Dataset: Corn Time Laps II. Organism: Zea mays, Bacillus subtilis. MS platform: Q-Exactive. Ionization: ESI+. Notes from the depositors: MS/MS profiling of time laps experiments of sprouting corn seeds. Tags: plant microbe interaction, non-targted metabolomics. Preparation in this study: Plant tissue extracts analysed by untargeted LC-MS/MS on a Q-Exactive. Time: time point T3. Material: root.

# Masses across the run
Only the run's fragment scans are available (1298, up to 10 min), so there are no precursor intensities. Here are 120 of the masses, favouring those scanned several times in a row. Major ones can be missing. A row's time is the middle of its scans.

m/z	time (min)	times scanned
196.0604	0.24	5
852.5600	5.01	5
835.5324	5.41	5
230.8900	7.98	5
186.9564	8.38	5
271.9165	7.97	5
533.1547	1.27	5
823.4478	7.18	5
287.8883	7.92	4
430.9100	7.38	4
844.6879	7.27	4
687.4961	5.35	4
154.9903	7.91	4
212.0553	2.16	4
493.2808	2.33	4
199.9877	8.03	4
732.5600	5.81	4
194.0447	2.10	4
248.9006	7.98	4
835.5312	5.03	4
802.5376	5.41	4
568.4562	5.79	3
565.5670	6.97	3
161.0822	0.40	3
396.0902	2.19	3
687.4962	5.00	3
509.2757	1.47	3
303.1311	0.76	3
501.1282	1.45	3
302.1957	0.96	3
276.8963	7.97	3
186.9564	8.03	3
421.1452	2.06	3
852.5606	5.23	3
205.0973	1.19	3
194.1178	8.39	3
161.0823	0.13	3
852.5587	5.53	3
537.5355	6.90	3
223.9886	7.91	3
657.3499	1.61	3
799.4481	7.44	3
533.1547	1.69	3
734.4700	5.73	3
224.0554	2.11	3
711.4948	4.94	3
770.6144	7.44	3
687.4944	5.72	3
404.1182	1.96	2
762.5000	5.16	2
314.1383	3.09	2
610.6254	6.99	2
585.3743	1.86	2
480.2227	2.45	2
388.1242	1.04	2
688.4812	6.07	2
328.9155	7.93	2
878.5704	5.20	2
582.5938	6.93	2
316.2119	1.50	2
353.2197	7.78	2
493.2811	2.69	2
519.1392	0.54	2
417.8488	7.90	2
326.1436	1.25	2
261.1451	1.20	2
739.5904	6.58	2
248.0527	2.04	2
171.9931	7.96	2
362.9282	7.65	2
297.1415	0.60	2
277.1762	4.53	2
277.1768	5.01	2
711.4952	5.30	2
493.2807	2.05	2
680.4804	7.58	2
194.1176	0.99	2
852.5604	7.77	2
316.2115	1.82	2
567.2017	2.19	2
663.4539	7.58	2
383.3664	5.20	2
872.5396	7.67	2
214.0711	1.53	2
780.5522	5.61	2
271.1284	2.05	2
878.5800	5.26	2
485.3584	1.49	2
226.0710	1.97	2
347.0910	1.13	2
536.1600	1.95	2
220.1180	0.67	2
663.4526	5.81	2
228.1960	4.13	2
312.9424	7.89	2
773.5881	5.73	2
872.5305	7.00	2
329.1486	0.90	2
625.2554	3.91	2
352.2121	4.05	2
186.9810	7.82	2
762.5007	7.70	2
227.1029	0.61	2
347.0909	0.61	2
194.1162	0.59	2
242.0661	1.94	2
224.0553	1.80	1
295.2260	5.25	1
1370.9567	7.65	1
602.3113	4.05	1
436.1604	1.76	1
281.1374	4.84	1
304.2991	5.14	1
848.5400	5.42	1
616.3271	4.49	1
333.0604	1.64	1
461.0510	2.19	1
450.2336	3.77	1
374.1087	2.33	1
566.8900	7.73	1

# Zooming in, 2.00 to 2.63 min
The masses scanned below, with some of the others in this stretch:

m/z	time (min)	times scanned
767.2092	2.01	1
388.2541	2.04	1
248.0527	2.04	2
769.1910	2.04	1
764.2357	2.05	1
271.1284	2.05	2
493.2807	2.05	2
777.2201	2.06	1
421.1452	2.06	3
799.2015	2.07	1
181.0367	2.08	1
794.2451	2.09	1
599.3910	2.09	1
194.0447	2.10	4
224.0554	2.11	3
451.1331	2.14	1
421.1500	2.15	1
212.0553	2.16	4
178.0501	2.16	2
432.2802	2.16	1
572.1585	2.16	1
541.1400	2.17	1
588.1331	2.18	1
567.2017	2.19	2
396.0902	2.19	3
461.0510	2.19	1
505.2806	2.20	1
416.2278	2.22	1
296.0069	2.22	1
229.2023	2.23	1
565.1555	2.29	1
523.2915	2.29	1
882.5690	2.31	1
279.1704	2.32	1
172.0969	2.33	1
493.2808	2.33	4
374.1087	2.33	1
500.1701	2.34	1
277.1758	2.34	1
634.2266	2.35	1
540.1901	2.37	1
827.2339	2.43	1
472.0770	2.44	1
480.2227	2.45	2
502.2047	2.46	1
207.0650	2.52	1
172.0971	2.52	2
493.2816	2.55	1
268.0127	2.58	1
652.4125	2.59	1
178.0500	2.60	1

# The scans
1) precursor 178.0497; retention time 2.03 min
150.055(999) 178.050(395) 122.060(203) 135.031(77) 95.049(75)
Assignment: The ion is C9H8NO3+.

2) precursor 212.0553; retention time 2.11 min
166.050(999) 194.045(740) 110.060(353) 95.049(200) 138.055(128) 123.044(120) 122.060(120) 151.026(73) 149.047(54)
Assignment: The ion is C9H10NO5+.

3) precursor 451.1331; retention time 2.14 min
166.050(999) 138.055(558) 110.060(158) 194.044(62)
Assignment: C20H23N2O10+; most likely C10H11NO5 as [2M+H]+. No structure assigned. Another ion of the same compound would help confirm this.

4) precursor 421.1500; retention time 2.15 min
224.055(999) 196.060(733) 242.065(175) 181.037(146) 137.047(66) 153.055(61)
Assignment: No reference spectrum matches. Candidate ion formulas, none certain: C22H21N4O5+ 0.38. By mass alone: 153.055 C8H9O3+.

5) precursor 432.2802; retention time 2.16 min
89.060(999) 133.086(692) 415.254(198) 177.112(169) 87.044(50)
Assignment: [M+NH4]+ of C18H38O10, probably Nonaethylene glycol, OCCOCCOCCOCCOCCOCCOCCOCCOCCO. Class: Organooxygen compounds.
Possible structures for C18H38O10 [M+NH4]+ (probability): Nonaethylene glycol, OCCOCCOCCOCCOCCOCCOCCOCCOCCO 88% | something else 12%

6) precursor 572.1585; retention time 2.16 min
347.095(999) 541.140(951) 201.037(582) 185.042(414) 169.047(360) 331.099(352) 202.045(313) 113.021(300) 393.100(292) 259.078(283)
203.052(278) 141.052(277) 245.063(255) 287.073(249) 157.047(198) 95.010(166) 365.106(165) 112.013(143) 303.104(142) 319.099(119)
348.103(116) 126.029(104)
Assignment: Ion formula probably C22H31NNaO15+.

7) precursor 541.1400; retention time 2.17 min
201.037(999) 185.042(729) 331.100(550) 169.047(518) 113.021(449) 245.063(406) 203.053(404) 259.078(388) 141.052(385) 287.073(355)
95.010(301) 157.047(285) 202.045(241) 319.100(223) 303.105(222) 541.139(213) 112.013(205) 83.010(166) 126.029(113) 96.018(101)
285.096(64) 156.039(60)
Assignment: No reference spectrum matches. Candidate ion formulas, none certain: C18H30NaO17+ 0.14.

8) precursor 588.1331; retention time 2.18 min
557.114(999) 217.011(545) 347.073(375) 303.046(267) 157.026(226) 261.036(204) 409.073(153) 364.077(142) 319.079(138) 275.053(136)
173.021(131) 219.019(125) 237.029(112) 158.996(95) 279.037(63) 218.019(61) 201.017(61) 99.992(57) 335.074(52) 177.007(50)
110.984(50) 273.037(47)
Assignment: C22H31KNO15+; most likely C22H31NO15 as [M+K]+. No structure assigned. Class: Benzoxazines. Another ion of the same compound would help confirm this.

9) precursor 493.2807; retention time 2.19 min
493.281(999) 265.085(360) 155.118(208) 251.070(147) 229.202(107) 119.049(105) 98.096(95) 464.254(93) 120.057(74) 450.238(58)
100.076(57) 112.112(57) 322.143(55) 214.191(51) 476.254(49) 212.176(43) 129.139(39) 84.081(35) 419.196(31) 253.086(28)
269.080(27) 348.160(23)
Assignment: [M+H]+ of C28H36N4O4; a weak lead is O=C1C2c3cc(ccc3OC2c2ccc(O)cc2)C2CC(O)=NCCCN1CCCCNCCCN2 or something close to it. Class: 2-arylbenzofuran flavonoids.
Possible structures for C28H36N4O4 [M+H]+ (probability): O=C1C2c3cc(ccc3OC2c2ccc(O)cc2)C2CC(O)=NCCCN1CCCCNCCCN2 35% | O=C1CC2NCCCNCCCCN(CCCN1)C(=O)C=Cc1ccc(O)c(c1)Oc1ccc2cc1 12% | O=C1CC2NCCCNCCCCN(CCCN1)C(=O)C1c3c(cccc32)OC1c1ccc(O)cc1 11% | O=C1CC2NCCCCNCCCN(CCCN1)C(=O)C1c3cc2ccc3OC1c1ccc(O)cc1 6% | something else 36%

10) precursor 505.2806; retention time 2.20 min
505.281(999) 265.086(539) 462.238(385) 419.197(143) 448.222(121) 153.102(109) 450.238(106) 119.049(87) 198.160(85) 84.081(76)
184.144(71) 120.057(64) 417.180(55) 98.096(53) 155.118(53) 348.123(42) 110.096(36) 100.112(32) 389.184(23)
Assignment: Ion formula probably C29H37N4O4+.

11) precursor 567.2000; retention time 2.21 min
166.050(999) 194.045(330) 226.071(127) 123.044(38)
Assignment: Elutes with scan 8, and together they fit one molecule, C22H31NO15, as [M+K]+ there and [M+NH4]+ here. The ion is then C22H35N2O15+.
Possible structures for C22H31NO15 [M+NH4]+ (probability): COc1ccc2c(c1)OC(OC1OC(CO)C(O)C(OC3OC(CO)C(O)C(O)C3O)C1O)C(=O)N2OC (in silico) 7% | COc1ccc2c(c1)OC(OC1OC(COC3OC(CO)C(O)C(O)C3O)C(O)C(O)C1O)C(=O)N2OC (in silico) 5% | COc1ccc2c(c1)OC(OC1OC(CO)C(OC3OC(CO)C(O)C(O)C3O)C(O)C1O)C(=O)N2OC (in silico) 4% | something else 84%

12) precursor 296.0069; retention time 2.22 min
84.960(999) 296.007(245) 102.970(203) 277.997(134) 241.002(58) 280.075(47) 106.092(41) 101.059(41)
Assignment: Reads as inorganic or metal-containing ion.

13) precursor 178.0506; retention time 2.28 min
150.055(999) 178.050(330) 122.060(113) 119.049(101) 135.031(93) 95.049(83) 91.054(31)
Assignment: C9H8NO3+; most likely C9H7NO3 as [M+H]+. No structure assigned.
Possible structures for C9H7NO3 [M+H]+ (probability): 5-Methoxyisatin, COc1ccc2c(c1)C(=O)C(=O)N2 18% | something else 82%

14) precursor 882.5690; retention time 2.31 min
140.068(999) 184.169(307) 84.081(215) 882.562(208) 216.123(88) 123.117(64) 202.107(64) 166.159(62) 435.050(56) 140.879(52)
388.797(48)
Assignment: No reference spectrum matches. Formula: undetermined. By mass alone: 166.159 C11H20N+, 123.117 C9H15+, 84.081 C5H10N+. Possible markers: 84.081 (lysine or pipecolate immonium).

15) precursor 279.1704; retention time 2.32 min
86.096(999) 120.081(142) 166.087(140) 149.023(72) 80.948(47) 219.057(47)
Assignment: [M+H]+ of C15H22N2O3; a weak lead is H-Leu-Phe-OH, CC(C)CC(N)C(=O)NC(Cc1ccccc1)C(=O)O or something close to it.

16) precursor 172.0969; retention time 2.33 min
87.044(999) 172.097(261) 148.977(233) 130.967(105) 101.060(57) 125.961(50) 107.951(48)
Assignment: The ion is C8H14NO3+. May be an in-source fragment.

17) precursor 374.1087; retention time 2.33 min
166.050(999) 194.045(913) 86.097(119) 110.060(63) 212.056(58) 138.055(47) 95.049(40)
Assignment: The ion is C15H20NO10+. Class: Organooxygen compounds.

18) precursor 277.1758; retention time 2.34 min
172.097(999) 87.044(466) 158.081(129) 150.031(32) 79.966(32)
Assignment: Ion formula probably C12H25N2O5+.

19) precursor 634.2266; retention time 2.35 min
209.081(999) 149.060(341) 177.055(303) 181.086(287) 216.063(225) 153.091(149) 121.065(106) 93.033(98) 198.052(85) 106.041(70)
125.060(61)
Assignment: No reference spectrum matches. Candidate ion formulas, none certain: C27H41NO14P+ 0.34; C32H37NNaO11+ 0.12. By mass alone: 125.060 C7H9O2+, 121.065 C8H9O+, 93.033 C6H5O+.

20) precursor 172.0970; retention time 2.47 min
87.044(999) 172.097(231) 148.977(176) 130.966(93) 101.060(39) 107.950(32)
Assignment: The ion is C8H14NO3+. May be an in-source fragment.

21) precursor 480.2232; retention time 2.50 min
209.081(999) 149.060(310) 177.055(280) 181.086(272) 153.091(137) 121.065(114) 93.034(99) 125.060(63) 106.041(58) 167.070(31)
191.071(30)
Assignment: C24H34NO9+; most likely C24H30O9 as [M+NH4]+. No structure assigned.

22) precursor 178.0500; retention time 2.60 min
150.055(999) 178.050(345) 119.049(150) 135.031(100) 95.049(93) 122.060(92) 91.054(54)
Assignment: The ion is C9H8NO3+.

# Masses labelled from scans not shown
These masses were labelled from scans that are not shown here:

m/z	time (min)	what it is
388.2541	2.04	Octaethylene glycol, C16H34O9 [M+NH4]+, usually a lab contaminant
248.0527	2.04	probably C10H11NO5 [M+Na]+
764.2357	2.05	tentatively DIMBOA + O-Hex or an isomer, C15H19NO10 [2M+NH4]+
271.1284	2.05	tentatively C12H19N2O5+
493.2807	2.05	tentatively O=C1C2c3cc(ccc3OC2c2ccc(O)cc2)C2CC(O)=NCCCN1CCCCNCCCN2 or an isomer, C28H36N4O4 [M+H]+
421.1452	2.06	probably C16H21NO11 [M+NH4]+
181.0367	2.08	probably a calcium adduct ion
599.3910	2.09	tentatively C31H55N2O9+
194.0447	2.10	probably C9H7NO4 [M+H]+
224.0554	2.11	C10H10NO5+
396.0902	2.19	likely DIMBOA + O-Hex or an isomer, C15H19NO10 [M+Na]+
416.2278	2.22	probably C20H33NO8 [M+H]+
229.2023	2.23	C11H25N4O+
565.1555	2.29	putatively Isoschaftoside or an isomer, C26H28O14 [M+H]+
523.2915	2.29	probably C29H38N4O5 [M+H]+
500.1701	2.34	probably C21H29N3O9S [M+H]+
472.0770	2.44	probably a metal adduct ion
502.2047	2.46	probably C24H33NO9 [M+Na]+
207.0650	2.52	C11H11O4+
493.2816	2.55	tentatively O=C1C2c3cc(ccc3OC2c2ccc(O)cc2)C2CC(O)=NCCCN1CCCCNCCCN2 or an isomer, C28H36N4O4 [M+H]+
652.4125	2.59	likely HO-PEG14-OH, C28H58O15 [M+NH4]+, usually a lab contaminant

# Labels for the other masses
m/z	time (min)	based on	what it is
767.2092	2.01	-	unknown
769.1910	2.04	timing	probably [2M+Na]+ of the molecule that gives 764.2357 (tentatively DIMBOA + O-Hex or an isomer)
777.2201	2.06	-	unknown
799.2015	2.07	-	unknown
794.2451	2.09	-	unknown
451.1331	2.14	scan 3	probably C10H11NO5 [2M+H]+
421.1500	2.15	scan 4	unknown
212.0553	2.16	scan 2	C9H10NO5+
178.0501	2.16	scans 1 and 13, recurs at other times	probably C9H7NO3 [M+H]+ (perhaps background, or a peak's tail)
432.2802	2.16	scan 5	likely Nonaethylene glycol, C18H38O10 [M+NH4]+, usually a lab contaminant
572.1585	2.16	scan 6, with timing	probably [M+Na]+ of the molecule that gives 567.2017 (C22H31NO15)
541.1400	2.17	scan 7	unknown
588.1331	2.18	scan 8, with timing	probably [M+K]+ of the molecule that gives 567.2017 (C22H31NO15)
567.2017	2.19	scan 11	probably C22H31NO15 [M+NH4]+
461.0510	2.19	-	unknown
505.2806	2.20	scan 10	tentatively C29H37N4O4+
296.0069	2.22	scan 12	probably an inorganic or metal-containing ion
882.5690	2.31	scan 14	unknown
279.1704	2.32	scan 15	tentatively H-Leu-Phe-OH or an isomer, C15H22N2O3 [M+H]+
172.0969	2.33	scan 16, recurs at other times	probably C8H14NO3+ (perhaps background, or a peak's tail)
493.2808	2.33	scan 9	tentatively O=C1C2c3cc(ccc3OC2c2ccc(O)cc2)C2CC(O)=NCCCN1CCCCNCCCN2 or an isomer, C28H36N4O4 [M+H]+
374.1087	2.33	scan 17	C15H20NO10+
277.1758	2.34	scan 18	tentatively C12H25N2O5+
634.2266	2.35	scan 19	unknown
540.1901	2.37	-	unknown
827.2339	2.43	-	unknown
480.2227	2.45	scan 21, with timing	probably [M+H]+ of the molecule that gives 502.2047 (C24H33NO9)
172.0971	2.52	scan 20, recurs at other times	probably C8H14NO3+ (perhaps background, or a peak's tail)
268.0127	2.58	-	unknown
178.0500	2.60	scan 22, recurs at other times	C9H8NO3+ (perhaps background, or a peak's tail)

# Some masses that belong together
- At 2.05 min, 2 masses probably come from one molecule, tentatively DIMBOA + O-Hex or an isomer (C15H19NO10): 764.2357 [2M+NH4]+ and 769.1910 [2M+Na]+.
- At 2.19 min, 3 masses probably come from one molecule, C22H31NO15: 567.2017 [M+NH4]+, 572.1585 [M+Na]+ and 588.1331 [M+K]+.
- At 2.46 min, 2 masses probably come from one molecule, C24H33NO9: 502.2047 [M+Na]+ and 480.2227 [M+H]+.